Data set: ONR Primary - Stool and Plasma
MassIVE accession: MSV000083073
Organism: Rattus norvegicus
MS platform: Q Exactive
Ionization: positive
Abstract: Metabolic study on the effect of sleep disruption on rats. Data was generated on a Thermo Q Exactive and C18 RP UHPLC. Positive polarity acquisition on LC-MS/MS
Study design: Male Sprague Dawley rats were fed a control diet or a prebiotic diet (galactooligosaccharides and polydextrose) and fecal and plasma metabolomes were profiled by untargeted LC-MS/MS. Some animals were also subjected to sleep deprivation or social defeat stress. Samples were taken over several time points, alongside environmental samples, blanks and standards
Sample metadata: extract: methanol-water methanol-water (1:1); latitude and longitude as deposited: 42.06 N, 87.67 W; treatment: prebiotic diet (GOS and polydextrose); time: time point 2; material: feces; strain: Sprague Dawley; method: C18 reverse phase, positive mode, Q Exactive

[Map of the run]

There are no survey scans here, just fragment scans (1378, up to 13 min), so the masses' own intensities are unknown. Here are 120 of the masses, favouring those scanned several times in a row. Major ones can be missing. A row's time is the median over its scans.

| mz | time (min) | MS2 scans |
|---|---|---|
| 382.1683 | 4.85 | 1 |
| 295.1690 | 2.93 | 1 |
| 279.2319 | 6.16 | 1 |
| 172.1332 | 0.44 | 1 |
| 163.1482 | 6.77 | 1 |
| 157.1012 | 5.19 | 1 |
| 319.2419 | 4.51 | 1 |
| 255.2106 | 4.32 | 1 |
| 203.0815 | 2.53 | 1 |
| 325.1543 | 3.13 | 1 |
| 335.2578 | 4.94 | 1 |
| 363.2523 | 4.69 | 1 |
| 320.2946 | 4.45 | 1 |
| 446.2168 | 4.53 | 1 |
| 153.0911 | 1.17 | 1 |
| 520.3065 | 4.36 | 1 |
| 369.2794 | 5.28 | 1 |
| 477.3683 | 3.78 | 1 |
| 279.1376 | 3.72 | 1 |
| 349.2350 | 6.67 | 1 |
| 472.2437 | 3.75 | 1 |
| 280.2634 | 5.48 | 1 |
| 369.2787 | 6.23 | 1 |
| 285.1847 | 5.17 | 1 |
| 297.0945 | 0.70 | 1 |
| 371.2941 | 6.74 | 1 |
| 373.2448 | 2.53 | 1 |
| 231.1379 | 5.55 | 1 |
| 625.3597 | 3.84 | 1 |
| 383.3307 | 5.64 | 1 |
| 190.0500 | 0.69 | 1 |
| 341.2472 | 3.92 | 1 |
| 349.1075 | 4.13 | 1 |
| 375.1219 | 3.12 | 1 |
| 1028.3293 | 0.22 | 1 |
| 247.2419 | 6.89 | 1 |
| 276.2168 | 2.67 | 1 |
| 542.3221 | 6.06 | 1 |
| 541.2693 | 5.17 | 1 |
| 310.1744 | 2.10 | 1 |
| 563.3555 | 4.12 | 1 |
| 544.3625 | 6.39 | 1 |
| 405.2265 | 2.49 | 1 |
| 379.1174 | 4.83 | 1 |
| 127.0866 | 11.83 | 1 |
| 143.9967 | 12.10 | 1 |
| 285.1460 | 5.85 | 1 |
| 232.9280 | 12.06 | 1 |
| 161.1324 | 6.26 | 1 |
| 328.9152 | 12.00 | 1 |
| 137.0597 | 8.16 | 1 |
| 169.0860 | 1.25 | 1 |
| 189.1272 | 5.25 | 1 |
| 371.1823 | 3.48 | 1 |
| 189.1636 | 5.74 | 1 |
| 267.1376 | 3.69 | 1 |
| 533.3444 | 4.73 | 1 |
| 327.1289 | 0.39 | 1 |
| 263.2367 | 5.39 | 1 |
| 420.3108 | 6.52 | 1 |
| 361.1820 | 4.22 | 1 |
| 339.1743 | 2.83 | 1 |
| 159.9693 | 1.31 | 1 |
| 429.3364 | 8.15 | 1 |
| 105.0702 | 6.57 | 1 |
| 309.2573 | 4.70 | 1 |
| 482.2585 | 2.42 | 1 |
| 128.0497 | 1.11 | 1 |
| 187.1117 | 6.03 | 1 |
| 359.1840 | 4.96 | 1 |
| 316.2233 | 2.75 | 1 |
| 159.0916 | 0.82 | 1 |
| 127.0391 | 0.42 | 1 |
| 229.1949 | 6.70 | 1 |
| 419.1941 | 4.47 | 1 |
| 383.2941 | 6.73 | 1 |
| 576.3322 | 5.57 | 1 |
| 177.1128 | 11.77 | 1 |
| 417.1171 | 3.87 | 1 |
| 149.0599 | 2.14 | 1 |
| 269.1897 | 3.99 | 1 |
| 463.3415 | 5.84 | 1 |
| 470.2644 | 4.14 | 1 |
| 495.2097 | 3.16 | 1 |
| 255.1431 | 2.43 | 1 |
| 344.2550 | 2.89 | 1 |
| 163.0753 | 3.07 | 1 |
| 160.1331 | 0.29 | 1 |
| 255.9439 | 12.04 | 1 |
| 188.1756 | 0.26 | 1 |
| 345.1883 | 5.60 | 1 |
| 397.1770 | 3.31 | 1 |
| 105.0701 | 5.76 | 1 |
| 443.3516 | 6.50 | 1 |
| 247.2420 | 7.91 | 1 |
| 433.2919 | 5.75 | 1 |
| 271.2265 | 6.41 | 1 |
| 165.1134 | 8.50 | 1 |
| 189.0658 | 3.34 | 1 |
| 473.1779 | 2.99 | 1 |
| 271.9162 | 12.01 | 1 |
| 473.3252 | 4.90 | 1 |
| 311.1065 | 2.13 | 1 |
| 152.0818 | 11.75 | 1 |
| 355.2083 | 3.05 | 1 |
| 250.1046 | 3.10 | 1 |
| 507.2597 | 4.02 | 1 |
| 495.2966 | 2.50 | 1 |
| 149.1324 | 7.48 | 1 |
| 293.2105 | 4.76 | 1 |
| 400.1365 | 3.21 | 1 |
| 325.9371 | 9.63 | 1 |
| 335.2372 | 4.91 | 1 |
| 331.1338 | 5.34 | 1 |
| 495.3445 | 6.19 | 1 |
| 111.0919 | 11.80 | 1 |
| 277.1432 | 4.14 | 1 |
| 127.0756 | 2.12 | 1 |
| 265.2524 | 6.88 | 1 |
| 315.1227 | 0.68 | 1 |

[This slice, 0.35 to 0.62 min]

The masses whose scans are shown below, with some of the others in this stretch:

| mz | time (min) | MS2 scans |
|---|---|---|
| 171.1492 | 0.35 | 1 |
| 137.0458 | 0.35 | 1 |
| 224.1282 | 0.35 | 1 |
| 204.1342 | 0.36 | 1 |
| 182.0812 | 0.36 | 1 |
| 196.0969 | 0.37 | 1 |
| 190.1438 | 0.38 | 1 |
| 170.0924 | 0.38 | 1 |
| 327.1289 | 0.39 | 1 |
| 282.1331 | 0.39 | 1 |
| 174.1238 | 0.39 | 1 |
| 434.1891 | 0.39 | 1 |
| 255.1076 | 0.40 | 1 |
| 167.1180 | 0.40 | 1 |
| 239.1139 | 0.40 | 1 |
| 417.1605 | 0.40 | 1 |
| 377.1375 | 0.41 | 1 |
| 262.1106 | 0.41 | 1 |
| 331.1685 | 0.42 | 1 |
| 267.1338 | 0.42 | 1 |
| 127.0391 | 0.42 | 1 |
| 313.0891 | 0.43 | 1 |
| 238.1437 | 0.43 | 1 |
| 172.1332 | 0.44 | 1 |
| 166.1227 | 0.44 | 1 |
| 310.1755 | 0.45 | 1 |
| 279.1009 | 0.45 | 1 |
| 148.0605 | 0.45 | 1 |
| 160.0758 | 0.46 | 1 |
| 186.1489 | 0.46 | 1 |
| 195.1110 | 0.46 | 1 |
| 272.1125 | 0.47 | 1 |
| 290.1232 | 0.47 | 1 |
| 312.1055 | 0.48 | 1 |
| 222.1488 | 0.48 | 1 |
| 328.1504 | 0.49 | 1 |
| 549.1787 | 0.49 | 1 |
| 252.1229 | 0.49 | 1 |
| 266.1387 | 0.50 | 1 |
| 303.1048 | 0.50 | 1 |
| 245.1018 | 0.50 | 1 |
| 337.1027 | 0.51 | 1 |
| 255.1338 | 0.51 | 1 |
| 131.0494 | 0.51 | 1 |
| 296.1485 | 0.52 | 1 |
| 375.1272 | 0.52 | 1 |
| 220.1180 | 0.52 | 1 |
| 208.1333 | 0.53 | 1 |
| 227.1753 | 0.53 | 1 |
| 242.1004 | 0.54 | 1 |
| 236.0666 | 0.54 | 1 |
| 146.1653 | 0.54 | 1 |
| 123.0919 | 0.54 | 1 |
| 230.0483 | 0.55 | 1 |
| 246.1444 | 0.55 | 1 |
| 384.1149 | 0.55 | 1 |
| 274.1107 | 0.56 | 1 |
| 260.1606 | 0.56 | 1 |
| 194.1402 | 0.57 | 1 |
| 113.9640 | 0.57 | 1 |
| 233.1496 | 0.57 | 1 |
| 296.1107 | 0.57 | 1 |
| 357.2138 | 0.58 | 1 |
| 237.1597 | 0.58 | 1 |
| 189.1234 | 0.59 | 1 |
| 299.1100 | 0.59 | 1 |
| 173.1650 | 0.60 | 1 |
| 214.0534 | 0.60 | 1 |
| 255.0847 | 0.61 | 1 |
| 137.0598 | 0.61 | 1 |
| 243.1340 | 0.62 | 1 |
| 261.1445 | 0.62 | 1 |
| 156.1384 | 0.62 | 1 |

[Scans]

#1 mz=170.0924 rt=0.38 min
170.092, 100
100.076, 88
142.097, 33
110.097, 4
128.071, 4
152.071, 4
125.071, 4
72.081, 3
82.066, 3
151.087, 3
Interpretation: C7H12N3O2+; most likely C7H11N3O2 as [M+H]+. No structure assigned. Confidence 0.95.
Ranked candidates for C7H11N3O2 [M+H]+: 5-ethyl-2-imino-5-methyl-1,3-diazinane-4,6-dione, CCC1(C)C(=O)NC(=N)NC1=O: 0.25; none of these: 0.75
Fragment ions: 170.092 C7H12N3O2+ precursor; 142.097 C6H12N3O+; 128.071 C6H10NO2+; 125.071 C6H9N2O+; 100.076 C5H10NO+

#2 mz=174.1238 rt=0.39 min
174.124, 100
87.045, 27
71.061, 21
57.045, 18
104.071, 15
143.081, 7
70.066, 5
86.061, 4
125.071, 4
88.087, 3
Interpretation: C7H16N3O2+; most likely C7H15N3O2 as [M+H]+. No structure assigned. Confidence 0.92. Class: Carboxylic acids and derivatives.
Ranked candidates for C7H15N3O2 [M+H]+: CN=C(NC)NCCCC(=O)O (in silico): 0.21; none of these: 0.79
Fragment ions: 174.124 C7H16N3O2+ precursor; 143.081 C6H11N2O2+; 125.071 C6H9N2O+; 104.071 C4H10NO2+; 88.087 C3H10N3+; 87.045 C4H7O2+; 86.061 C4H8NO+; 71.061 C3H7N2+; 70.066 C4H8N+; 57.045 C2H5N2+

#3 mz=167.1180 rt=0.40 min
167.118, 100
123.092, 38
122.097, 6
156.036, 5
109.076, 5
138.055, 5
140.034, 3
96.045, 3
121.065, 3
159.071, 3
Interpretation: Ion formula C9H15N2O+; adduct and structure open. Confidence 0.99.
Fragment ions: 167.118 C9H15N2O+ precursor; 123.092 C7H11N2+; 122.097 C8H12N+; 121.065 C8H9O+; 109.076 C6H9N2+; 96.045 C5H6NO+

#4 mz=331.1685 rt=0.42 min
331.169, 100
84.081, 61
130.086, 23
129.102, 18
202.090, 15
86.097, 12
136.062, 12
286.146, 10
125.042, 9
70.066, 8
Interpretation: C15H27N2O4S+; most likely C15H26N2O4S as [M+H]+. No structure assigned. Confidence 0.81.
Fragment ions: 331.169 C15H27N2O4S+ precursor; 202.090 C9H16NO2S+; 130.086 C6H12NO2+; 129.102 C6H13N2O+; 125.042 C7H9S+; 86.097 C5H12N+; 84.081 C5H10N+; 70.066 C4H8N+

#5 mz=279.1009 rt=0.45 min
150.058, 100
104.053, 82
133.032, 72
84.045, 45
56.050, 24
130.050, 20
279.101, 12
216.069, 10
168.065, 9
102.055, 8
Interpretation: Neutral formula C10H18N2O5S ([M+H]+); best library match gamma-Glutamylmethionine, SMILES CSCCC(N=C(O)CCC(N)C(=O)O)C(=O)O. Compound class: Organic acids and derivatives > Carboxylic acids and derivatives.
Fragment ions: 279.101 C10H19N2O5S+ precursor; 216.069 C9H14NO3S+; 168.065 C8H10NO3+; 150.058 C5H12NO2S+; 133.032 C5H9O2S+; 130.050 C5H8NO3+; 104.053 C4H10NS+; 102.055 C4H8NO2+; 84.045 C4H6NO+; 56.050 C3H6N+

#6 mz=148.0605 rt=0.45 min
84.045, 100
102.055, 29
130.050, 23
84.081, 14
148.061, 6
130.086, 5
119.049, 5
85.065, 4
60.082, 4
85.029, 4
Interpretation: Level 3: C5H9NO4 | [M+H]+ | glutamic acid or isomer | NC(CCC(=O)O)C(=O)O. (Carboxylic acids and derivatives).
Fragment ions: 148.061 C5H10NO4+ precursor; 130.050 C5H8NO3+; 102.055 C4H8NO2+; 85.029 C4H5O2+; 84.045 C4H6NO+

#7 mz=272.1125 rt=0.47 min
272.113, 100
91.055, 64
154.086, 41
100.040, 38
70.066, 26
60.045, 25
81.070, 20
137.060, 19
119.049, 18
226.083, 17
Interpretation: Best ion formula, uncertain: C12H18NO6+. Confidence 0.53.
Fragment ions: 272.113 C12H18NO6+ precursor; 154.086 C8H12NO2+; 137.060 C8H9O2+; 119.049 C8H7O+; 100.040 C4H6NO2+; 91.055 C7H7+; 81.070 C6H9+; 70.066 C4H8N+; 60.045 C2H6NO+

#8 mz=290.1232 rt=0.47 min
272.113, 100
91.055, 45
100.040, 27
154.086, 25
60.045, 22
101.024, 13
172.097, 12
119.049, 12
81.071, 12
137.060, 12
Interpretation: C12H20NO7+; most likely C12H19NO7 as [M+H]+. No structure assigned. Confidence 0.98.
Fragment ions: 272.113 C12H18NO6+; 172.097 C8H14NO3+; 154.086 C8H12NO2+; 137.060 C8H9O2+; 119.049 C8H7O+; 101.024 C4H5O3+; 100.040 C4H6NO2+; 91.055 C7H7+; 81.071 C6H9+; 60.045 C2H6NO+

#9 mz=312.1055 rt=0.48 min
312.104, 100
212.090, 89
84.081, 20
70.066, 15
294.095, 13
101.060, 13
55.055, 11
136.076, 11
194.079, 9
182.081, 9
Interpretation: Appears at about the same time as scan 8, and the two masses fit one molecule, C12H19NO7, as [M+H]+ there and [M+Na]+ here. That would make the ion C12H19NNaO7+.
Ranked candidates for C12H19NO7 [M+Na]+: O=C(O)CCCCCC(NC(=O)CCC(=O)O)C(=O)O (in silico): 0.15; none of these: 0.85
Fragment ions: 312.104 C12H19NNaO7+ precursor; 294.095 C12H17NNaO6+; 212.090 C8H15NNaO4+; 194.079 C8H13NNaO3+; 182.081 C9H12NO3+; 136.076 C8H10NO+; 101.060 C5H9O2+; 84.081 C5H10N+; 70.066 C4H8N+; 55.055 C4H7+

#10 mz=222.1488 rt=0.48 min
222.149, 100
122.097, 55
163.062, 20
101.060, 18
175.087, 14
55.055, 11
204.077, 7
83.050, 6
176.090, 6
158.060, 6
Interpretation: Ion formula C13H20NO2+; adduct and structure open. Confidence 0.97.
Fragment ions: 222.149 C13H20NO2+ precursor; 122.097 C8H12N+; 101.060 C5H9O2+; 83.050 C5H7O+; 55.055 C4H7+

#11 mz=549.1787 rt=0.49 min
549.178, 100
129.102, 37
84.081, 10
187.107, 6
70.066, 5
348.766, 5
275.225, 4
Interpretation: By mass alone: 129.102 C6H13N2O+, 84.081 C5H10N+, 70.066 C4H8N+. Candidate ion formulas, none certain: C19H29N6O13+ 0.17.

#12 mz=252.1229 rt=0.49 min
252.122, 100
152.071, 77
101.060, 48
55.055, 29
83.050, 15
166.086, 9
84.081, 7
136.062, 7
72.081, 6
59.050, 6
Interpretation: Ion formula C13H18NO4+; adduct and structure open. Confidence 0.99.
Fragment ions: 252.122 C13H18NO4+ precursor; 166.086 C9H12NO2+; 152.071 C8H10NO2+; 101.060 C5H9O2+; 84.081 C5H10N+; 83.050 C5H7O+; 72.081 C4H10N+; 59.050 C3H7O+; 55.055 C4H7+

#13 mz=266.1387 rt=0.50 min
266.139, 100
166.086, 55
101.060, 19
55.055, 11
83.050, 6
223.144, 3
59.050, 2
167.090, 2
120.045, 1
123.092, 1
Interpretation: Best ion formula, uncertain: C14H20NO4+. Confidence 0.83.
Fragment ions: 266.139 C14H20NO4+ precursor; 166.086 C9H12NO2+; 101.060 C5H9O2+; 83.050 C5H7O+; 59.050 C3H7O+; 55.055 C4H7+

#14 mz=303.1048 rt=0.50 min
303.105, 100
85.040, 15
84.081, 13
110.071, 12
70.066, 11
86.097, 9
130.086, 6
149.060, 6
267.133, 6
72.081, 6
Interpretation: By mass alone: 130.086 C6H12NO2+, 110.071 C5H8N3+, 86.097 C5H12N+, 85.040 C3H5N2O+, 84.081 C5H10N+, 72.081 C4H10N+.

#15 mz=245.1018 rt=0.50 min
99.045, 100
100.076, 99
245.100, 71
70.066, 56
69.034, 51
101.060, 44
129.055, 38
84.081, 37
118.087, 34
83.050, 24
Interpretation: Neutral losses: C6H10O4 to 99.045, C6H10O5 to 83.050. By mass alone: 129.055 C6H9O3+, 101.060 C5H9O2+, 100.076 C5H10NO+, 99.045 C5H7O2+, 84.081 C5H10N+.

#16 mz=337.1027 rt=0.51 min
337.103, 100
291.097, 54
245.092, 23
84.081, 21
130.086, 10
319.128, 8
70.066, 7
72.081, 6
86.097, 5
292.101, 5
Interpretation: Best ion formula, uncertain: C15H17N2O7+. Confidence 0.66.
Fragment ions: 337.103 C15H17N2O7+ precursor; 291.097 C14H15N2O5+; 245.092 C13H13N2O3+; 130.086 C6H12NO2+; 86.097 C5H12N+; 84.081 C5H10N+; 72.081 C4H10N+; 70.066 C4H8N+

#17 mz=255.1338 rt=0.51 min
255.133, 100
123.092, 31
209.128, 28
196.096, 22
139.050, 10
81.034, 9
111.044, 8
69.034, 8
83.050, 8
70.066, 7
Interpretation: Neutral losses: CH2O2 to 209.128, C5H8O4 to 123.092. Candidate ion formulas, none certain: C12H19N2O4+ 0.88. If right, neutral C12H18N2O4, [M+H]+. Under C12H19N2O4+: assigned ions: 209.128 C11H17N2O2+, 196.096 C10H14NO3+, 139.050 C6H7N2O2+, 123.092 C7H11N2+, 111.044 C6H7O2+, 83.050 C5H7O+, 81.034 C5H5O+, 70.066 C4H8N+, 69.034 C4H5O+.

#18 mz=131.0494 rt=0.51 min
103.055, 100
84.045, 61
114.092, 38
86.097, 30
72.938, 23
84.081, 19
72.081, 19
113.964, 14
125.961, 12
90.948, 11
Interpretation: Neutral losses: CO to 103.055. By mass alone: 103.055 C8H7+, 84.081 C5H10N+.

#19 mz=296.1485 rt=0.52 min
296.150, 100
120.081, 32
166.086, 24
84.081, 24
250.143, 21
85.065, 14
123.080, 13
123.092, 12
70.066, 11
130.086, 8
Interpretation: Best ion formula, uncertain: C15H22NO5+. Confidence 0.55. Class: Carboxylic acids and derivatives.
Ranked candidates for C15H21NO5 [M+H]+: CC(C)(CO)C(O)C(=O)NC(Cc1ccccc1)C(=O)O: 0.09; CC1OC(NC(Cc2ccccc2)C(=O)O)C(O)CC1O: 0.04; CCC(CO)(CO)C(=O)NC(Cc1ccccc1)C(=O)O (in silico): 0.04; none of these: 0.83
Fragment ions: 296.150 C15H22NO5+ precursor; 166.086 C9H12NO2+; 130.086 C6H12NO2+; 120.081 C8H10N+; 85.065 C5H9O+; 84.081 C5H10N+; 70.066 C4H8N+

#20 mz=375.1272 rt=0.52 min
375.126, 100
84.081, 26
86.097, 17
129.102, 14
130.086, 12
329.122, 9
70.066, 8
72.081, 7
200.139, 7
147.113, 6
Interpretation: Neutral losses: CH2O2 to 329.122. By mass alone: 147.113 C6H15N2O2+, 130.086 C6H12NO2+, 129.102 C6H13N2O+, 86.097 C5H12N+, 84.081 C5H10N+, 72.081 C4H10N+, 70.066 C4H8N+. Candidate ion formulas, none certain: C15H20N4NaO6+ 0.10.

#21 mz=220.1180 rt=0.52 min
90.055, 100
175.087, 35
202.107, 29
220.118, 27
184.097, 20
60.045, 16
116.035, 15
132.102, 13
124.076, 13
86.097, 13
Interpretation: [M+H]+ of C9H17NO5, probably pantothenic acid, CC(C)(CO)C(O)C(=O)NCCC(=O)O. Confidence 0.85. Class: Organooxygen compounds.
Ranked candidates for C9H17NO5 [M+H]+: pantothenic acid, CC(C)(CO)C(O)C(=O)NCCC(=O)O: 0.85; none of these: 0.15
Fragment ions: 220.118 C9H18NO5+ precursor; 202.107 C9H16NO4+; 184.097 C9H14NO3+; 132.102 C6H14NO2+; 124.076 C7H10NO+; 116.035 C4H6NO3+; 90.055 C3H8NO2+; 86.097 C5H12N+; 60.045 C2H6NO+

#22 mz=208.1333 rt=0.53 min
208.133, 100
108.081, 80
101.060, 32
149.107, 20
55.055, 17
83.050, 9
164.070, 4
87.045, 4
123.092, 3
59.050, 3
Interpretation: Ion formula C12H18NO2+; adduct and structure open. Confidence 0.99.
Fragment ions: 208.133 C12H18NO2+ precursor; 164.070 C9H10NO2+; 108.081 C7H10N+; 101.060 C5H9O2+; 87.045 C4H7O2+; 83.050 C5H7O+; 55.055 C4H7+

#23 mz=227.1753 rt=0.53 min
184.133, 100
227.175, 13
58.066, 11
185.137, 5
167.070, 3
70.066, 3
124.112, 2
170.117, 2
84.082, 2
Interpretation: Best ion formula, uncertain: C12H23N2O2+. Confidence 0.70.
Fragment ions: 227.175 C12H23N2O2+ precursor; 184.133 C10H18NO2+; 58.066 C3H8N+

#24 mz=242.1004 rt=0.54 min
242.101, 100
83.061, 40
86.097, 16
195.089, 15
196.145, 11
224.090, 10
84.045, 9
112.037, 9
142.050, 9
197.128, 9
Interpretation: Elutes with scan 21, and together they fit one molecule, C9H17NO5, as [M+H]+ there and [M+Na]+ here. That would make the ion C9H17NNaO5+.

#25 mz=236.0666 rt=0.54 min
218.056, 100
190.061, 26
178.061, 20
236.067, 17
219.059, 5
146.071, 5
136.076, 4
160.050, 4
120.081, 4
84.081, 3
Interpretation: C10H10N3O4+; most likely C10H9N3O4 as [M+H]+. No structure assigned. Confidence 0.94.
Fragment ions: 236.067 C10H10N3O4+ precursor; 218.056 C10H8N3O3+; 190.061 C9H8N3O2+; 178.061 C8H8N3O2+; 146.071 C8H8N3+

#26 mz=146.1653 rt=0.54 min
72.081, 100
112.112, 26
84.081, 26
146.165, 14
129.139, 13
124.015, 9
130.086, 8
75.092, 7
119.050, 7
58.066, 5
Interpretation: [M+H]+ of C7H19N3, probably spermidine, NCCCCNCCCN. Confidence 0.90. Class: Organonitrogen compounds.
Ranked candidates for C7H19N3 [M+H]+: spermidine, NCCCCNCCCN: 0.90; none of these: 0.10
Fragment ions: 146.165 C7H20N3+ precursor; 129.139 C7H17N2+; 75.092 C3H11N2+; 72.081 C4H10N+; 58.066 C3H8N+

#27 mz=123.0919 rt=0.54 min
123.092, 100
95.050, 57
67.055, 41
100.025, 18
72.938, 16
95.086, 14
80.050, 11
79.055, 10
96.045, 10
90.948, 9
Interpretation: Best ion formula, uncertain: C7H11N2+. May be an in-source fragment.

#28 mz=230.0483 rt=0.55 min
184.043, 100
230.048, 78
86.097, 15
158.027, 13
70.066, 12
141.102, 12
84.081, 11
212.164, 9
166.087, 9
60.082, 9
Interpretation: C9H12NO4S+; most likely C9H11NO4S as [M+H]+. No structure assigned. Confidence 0.74. Class: Carboxylic acids and derivatives. A better scan would help confirm this.
Ranked candidates for C9H11NO4S [M+H]+: CC1=C(C)C(=O)N(C(CS)C(=O)O)C1=O (in silico): 0.06; CC1=C(O)C(=O)C2(C)SCC(C(=O)O)N12: 0.04; none of these: 0.90
Fragment ions: 230.048 C9H12NO4S+ precursor; 184.043 C8H10NO2S+; 166.087 C9H12NO2+; 158.027 C6H8NO2S+; 84.081 C5H10N+; 70.066 C4H8N+

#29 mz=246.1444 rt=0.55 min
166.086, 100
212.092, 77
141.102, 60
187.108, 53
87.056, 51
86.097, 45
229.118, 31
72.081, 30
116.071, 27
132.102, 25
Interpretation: C10H20N3O4+; most likely C10H19N3O4 as [M+H]+. No structure assigned. Confidence 0.97. Class: Carboxylic acids and derivatives.
Ranked candidates for C10H19N3O4 [M+H]+: Asparaginyl-Isoleucine, CCC(C)C(NC(=O)C(N)CC(N)=O)C(=O)O: 0.11; Asn-Leu, CC(C)CC(NC(=O)C(N)CC(N)=O)C(=O)O: 0.05; none of these: 0.84
Fragment ions: 229.118 C10H17N2O4+; 187.108 C8H15N2O3+; 166.086 C9H12NO2+; 141.102 C7H13N2O+; 132.102 C6H14NO2+; 116.071 C5H10NO2+; 87.056 C3H7N2O+; 86.097 C5H12N+; 72.081 C4H10N+

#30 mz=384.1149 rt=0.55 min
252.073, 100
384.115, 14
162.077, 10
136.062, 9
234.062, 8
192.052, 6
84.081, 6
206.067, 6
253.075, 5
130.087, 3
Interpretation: C14H17N5O8, seen as [M+H]+. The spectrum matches S-N6-succinyladenosine, O=C(O)CC(Nc1ncnc2c1ncn2C1OC(CO)C(O)C1O)C(=O)O (MSI level 2). (Purine nucleosides).
Fragment ions: 384.115 C14H18N5O8+ precursor; 252.073 C9H10N5O4+; 192.052 C7H6N5O2+; 136.062 C5H6N5+ protonated adenine

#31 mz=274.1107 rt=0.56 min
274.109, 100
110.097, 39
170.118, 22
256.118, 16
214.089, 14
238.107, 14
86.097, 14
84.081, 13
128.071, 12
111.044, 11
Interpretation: Neutral losses: C2H4O2 to 214.089. By mass alone: 170.118 C9H16NO2+, 128.071 C6H10NO2+, 111.044 C6H7O2+, 110.097 C7H12N+, 86.097 C5H12N+, 84.081 C5H10N+.

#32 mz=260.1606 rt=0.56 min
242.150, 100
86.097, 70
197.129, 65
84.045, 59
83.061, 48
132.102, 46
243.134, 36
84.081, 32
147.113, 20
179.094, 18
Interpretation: C11H22N3O4+; most likely C11H21N3O4 as [M+H]+. No structure assigned. Confidence 0.94. Class: Carboxylic acids and derivatives.
Ranked candidates for C11H21N3O4 [M+H]+: Gln-Ile, CCC(C)C(NC(=O)C(N)CCC(N)=O)C(=O)O: 0.10; Gln-Leu, CC(C)CC(NC(=O)C(N)CCC(N)=O)C(=O)O: 0.06; none of these: 0.84
Fragment ions: 243.134 C11H19N2O4+; 242.150 C11H20N3O3+; 197.129 C10H17N2O2+; 179.094 C10H13NO2+•; 147.113 C6H15N2O2+; 132.102 C6H14NO2+; 86.097 C5H12N+; 84.081 C5H10N+; 84.045 C4H6NO+; 83.061 C4H7N2+

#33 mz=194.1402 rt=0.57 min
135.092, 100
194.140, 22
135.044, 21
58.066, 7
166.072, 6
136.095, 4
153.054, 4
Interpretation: C9H16N5+; most likely C9H15N5 as [M+H]+. No structure assigned. Confidence 0.91.
Fragment ions: 194.140 C9H16N5+ precursor; 135.092 C8H11N2+; 58.066 C3H8N+

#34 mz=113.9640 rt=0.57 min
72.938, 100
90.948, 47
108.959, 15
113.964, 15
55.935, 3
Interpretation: Likely iron adduct ion: FeC2H4NO+. Confidence 0.97.

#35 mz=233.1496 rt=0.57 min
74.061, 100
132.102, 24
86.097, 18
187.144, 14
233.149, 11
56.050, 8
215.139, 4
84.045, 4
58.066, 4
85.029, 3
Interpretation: C10H21N2O4+; most likely C10H20N2O4 as [M+H]+. No structure assigned. Confidence 0.99. Class: Carboxylic acids and derivatives.
Fragment ions: 233.149 C10H21N2O4+ precursor; 215.139 C10H19N2O3+; 187.144 C9H19N2O2+; 132.102 C6H14NO2+; 86.097 C5H12N+; 84.045 C4H6NO+; 74.061 C3H8NO+; 56.050 C3H6N+

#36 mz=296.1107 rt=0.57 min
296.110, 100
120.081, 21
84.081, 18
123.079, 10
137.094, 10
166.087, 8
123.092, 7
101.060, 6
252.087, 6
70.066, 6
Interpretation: Best ion formula, uncertain: C12H19NNaO6+. Another ion of the same compound would help confirm this. Confidence 0.67.
Fragment ions: 296.110 C12H19NNaO6+ precursor; 166.087 C9H12NO2+; 137.094 C7H14NaO+; 120.081 C8H10N+; 101.060 C5H9O2+; 84.081 C5H10N+; 70.066 C4H8N+

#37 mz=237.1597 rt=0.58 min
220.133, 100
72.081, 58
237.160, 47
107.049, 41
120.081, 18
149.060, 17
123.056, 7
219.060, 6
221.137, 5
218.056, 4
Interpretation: [M+H]+ of C13H20N2O2; best candidate, uncertain: N-(4-aminobutyl)-3-(4-hydroxyphenyl)propanimidic acid, NCCCCNC(=O)CCc1ccc(O)cc1. Confidence 0.62.
Ranked candidates for C13H20N2O2 [M+H]+: N-(4-aminobutyl)-3-(4-hydroxyphenyl)propanimidic acid, NCCCCNC(=O)CCc1ccc(O)cc1: 0.62; N-(4-aminobutyl)-3-(2-hydroxyphenyl)propanamide, NCCCCNC(=O)CCc1ccccc1O: 0.04; none of these: 0.34
Fragment ions: 237.160 C13H21N2O2+ precursor; 220.133 C13H18NO2+; 149.060 C9H9O2+; 123.056 C6H7N2O+; 120.081 C8H10N+; 107.049 C7H7O+; 72.081 C4H10N+

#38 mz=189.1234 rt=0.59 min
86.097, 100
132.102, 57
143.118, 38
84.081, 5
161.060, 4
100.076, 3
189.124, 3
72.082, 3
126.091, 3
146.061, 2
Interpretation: C8H17N2O3+; most likely C8H16N2O3 as [M+H]+. No structure assigned. Confidence 0.96. Class: Carboxylic acids and derivatives.
Ranked candidates for C8H16N2O3 [M+H]+: Gly-Ile, CCC(C)C(NC(=O)CN)C(=O)O: 0.15; Gly-Leu, CC(C)CC(NC(=O)CN)C(=O)O: 0.12; none of these: 0.73
Fragment ions: 189.124 C8H17N2O3+ precursor; 143.118 C7H15N2O+; 132.102 C6H14NO2+; 86.097 C5H12N+; 84.081 C5H10N+

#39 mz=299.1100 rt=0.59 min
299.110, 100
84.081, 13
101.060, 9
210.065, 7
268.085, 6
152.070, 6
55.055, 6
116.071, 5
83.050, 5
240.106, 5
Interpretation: By mass alone: 152.070 C8H10NO2+, 116.071 C5H10NO2+, 101.060 C5H9O2+, 84.081 C5H10N+, 83.050 C5H7O+.

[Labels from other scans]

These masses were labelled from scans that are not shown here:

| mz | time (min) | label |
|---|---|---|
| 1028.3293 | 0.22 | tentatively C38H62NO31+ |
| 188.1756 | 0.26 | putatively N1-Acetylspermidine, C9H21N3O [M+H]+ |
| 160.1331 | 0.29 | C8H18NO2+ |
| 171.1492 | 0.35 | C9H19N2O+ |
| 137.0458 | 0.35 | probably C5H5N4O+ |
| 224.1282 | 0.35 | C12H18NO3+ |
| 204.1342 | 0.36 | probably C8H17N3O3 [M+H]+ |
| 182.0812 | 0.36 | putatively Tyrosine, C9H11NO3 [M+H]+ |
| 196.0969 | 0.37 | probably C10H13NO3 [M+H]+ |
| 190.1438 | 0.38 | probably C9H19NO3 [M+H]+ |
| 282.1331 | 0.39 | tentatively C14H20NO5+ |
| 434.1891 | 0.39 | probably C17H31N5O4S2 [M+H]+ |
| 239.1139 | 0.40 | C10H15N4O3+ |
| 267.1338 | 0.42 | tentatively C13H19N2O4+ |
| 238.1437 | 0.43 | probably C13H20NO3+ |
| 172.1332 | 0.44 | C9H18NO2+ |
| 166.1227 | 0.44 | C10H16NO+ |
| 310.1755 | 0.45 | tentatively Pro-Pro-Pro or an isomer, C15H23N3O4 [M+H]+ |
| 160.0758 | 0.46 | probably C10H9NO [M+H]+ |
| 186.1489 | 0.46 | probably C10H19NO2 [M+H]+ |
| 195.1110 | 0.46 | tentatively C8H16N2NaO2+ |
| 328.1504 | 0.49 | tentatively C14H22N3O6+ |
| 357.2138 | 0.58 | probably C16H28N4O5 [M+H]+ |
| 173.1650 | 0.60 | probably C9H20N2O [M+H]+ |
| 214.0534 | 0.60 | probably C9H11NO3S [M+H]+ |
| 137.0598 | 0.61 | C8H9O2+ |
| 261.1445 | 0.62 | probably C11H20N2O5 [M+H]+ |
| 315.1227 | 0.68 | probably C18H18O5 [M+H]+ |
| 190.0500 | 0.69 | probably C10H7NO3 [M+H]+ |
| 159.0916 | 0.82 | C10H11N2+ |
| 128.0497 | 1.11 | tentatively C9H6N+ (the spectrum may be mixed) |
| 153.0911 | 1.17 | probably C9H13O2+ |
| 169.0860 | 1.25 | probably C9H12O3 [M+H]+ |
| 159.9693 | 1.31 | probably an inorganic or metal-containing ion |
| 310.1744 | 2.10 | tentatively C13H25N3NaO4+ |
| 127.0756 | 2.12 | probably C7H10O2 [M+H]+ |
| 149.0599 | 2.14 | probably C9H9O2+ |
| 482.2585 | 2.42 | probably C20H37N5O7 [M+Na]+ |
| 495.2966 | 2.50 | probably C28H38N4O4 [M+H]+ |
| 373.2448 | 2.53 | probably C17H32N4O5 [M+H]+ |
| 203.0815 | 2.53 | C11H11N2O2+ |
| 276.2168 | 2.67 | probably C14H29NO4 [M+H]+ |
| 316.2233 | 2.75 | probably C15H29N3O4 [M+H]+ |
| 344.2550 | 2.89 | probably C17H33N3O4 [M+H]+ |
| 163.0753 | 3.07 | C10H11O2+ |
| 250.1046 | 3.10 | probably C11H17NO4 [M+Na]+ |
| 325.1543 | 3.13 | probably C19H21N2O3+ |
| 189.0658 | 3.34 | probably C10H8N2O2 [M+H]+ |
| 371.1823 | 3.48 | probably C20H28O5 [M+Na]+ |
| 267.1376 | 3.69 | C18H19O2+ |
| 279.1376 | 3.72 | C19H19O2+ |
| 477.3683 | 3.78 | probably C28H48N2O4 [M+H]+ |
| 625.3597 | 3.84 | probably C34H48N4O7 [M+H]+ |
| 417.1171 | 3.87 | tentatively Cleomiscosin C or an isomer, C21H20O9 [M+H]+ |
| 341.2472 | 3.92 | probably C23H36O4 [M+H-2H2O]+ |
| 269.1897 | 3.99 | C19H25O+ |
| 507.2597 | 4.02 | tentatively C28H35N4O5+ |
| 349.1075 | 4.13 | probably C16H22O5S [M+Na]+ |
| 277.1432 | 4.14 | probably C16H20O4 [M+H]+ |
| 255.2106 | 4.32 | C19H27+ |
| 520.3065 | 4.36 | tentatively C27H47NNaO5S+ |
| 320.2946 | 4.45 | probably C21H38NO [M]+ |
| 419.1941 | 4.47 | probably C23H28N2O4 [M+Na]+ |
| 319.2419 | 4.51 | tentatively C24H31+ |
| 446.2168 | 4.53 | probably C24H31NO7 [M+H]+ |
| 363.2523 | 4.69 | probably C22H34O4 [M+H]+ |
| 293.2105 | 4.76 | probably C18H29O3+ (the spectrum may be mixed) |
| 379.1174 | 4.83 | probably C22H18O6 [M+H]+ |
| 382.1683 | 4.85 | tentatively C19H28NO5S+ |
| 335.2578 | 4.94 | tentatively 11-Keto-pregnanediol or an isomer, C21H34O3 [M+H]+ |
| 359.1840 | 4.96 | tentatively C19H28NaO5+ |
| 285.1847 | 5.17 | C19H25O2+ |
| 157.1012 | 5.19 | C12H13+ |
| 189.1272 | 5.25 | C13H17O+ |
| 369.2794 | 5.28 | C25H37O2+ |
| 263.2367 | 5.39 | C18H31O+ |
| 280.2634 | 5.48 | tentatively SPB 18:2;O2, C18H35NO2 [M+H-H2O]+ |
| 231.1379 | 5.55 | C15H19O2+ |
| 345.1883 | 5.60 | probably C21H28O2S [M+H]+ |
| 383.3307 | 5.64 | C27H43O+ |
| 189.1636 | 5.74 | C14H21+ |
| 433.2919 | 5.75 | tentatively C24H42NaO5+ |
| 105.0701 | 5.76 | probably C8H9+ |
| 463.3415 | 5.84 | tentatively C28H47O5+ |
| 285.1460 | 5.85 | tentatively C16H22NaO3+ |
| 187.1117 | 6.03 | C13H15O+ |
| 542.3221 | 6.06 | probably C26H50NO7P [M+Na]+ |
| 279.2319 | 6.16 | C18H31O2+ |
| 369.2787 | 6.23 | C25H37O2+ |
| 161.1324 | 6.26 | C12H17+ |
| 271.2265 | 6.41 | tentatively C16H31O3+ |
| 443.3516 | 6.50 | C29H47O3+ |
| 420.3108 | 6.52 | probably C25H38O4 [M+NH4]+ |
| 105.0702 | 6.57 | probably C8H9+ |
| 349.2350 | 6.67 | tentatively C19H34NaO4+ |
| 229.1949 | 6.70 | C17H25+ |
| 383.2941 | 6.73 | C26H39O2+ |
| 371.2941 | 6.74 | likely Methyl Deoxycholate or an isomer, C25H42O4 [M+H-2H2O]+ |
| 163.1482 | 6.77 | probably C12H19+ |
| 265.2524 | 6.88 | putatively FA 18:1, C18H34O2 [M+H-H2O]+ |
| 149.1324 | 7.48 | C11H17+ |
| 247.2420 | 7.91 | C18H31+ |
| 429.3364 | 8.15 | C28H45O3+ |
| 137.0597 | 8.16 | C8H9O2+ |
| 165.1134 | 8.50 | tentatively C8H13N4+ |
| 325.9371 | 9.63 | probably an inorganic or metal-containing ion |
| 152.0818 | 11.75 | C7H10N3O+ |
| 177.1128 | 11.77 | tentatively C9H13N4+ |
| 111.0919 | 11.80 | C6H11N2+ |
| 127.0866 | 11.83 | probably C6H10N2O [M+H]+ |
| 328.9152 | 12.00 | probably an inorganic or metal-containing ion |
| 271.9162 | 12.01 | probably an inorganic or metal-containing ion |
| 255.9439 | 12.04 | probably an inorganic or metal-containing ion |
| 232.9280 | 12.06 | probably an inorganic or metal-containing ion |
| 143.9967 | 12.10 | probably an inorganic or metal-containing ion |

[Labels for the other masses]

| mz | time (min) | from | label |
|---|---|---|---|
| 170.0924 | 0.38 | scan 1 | probably C7H11N3O2 [M+H]+ |
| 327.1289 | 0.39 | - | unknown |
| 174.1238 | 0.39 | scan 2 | probably C7H15N3O2 [M+H]+ |
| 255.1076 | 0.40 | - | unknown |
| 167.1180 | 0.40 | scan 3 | C9H15N2O+ |
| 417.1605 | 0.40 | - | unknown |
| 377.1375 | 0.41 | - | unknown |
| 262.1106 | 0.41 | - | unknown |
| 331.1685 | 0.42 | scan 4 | probably C15H26N2O4S [M+H]+ |
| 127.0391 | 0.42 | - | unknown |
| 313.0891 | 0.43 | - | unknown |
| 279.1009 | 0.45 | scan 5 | putatively gamma-Glutamylmethionine, C10H18N2O5S [M+H]+ |
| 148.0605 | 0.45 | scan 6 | tentatively glutamic acid or an isomer, C5H9NO4 [M+H]+ |
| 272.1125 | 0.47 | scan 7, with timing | probably [M+H-H2O]+ of the molecule that gives 290.1232 (C12H19NO7) |
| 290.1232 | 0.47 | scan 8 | probably C12H19NO7 [M+H]+ |
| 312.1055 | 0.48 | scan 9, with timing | probably [M+Na]+ of the molecule that gives 290.1232 (C12H19NO7) |
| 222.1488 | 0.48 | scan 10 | C13H20NO2+ |
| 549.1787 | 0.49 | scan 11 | unknown |
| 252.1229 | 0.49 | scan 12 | C13H18NO4+ |
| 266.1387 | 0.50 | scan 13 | tentatively C14H20NO4+ |
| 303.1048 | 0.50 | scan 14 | unknown |
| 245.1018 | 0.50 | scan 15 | unknown |
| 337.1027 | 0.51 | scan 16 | tentatively C15H17N2O7+ |
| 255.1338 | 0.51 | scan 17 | unknown |
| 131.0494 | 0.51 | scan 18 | unknown |
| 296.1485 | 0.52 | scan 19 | tentatively C15H22NO5+ |
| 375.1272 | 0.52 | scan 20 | unknown |
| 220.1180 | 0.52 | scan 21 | likely pantothenic acid, C9H17NO5 [M+H]+ |
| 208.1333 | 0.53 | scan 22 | C12H18NO2+ |
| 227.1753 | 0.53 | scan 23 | tentatively C12H23N2O2+ |
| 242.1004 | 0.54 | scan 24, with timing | probably [M+Na]+ of the molecule that gives 220.1180 (likely pantothenic acid) |
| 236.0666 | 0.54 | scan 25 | probably C10H9N3O4 [M+H]+ |
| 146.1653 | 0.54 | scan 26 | likely spermidine, C7H19N3 [M+H]+ |
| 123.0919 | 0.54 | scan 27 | tentatively C7H11N2+ |
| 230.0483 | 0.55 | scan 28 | probably C9H11NO4S [M+H]+ |
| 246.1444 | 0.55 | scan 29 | probably C10H19N3O4 [M+H]+ |
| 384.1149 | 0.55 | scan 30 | putatively S-N6-succinyladenosine, C14H17N5O8 [M+H]+ |
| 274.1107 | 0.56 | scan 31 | unknown |
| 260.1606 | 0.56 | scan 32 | probably C11H21N3O4 [M+H]+ |
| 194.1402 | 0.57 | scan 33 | probably C9H15N5 [M+H]+ |
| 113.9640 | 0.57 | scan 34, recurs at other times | probably an iron adduct ion (perhaps background, or a peak's tail) |
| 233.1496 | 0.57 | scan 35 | probably C10H20N2O4 [M+H]+ |
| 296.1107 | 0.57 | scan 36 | tentatively C12H19NNaO6+ |
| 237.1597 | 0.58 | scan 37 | tentatively N-(4-aminobutyl)-3-(4-hydroxyphenyl)propanimidic acid, C13H20N2O2 [M+H]+ |
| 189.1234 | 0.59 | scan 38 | probably C8H16N2O3 [M+H]+ |
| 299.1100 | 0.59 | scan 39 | unknown |
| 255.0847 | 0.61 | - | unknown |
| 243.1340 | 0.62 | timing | probably [M+H-NH3]+ of the molecule that gives 260.1606 (C11H21N3O4) |
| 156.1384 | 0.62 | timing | probably [M+H-NH3]+ of the molecule that gives 173.1650 (C9H20N2O) |
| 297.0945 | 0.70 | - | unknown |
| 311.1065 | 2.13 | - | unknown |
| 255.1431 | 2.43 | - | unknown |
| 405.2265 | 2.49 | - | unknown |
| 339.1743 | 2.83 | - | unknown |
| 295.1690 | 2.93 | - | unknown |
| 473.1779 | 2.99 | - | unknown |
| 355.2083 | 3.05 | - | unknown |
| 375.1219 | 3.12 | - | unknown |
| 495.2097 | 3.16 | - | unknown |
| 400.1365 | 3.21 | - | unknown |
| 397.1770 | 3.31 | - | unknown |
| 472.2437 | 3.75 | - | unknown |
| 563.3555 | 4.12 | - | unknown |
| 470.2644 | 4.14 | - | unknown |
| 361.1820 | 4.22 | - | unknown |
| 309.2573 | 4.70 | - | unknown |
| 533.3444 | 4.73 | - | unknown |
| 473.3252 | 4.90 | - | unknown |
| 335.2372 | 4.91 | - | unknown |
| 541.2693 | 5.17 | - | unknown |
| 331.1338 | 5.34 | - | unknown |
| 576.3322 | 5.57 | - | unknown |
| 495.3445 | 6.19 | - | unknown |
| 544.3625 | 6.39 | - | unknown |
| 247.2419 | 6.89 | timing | probably [M+H-2H2O]+ of the molecule that gives 265.2524 (putatively FA 18:1) |

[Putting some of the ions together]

- At 0.47 min, 3 masses probably come from one molecule, C12H19NO7: 290.1232 [M+H]+, 312.1055 [M+Na]+ and 272.1125 [M+H-H2O]+.
- At 0.52 min, 2 masses probably come from one molecule, likely pantothenic acid (C9H17NO5): 220.1180 [M+H]+ and 242.1004 [M+Na]+.
- At 0.56 min, 2 masses probably come from one molecule, C11H21N3O4: 260.1606 [M+H]+ and 243.1340 [M+H-NH3]+.
- At 0.60 min, 2 masses probably come from one molecule, C9H20N2O: 173.1650 [M+H]+ and 156.1384 [M+H-NH3]+.
- At 6.88 min, 2 masses probably come from one molecule, putatively FA 18:1 (C18H34O2): 265.2524 [M+H-H2O]+ and 247.2419 [M+H-2H2O]+.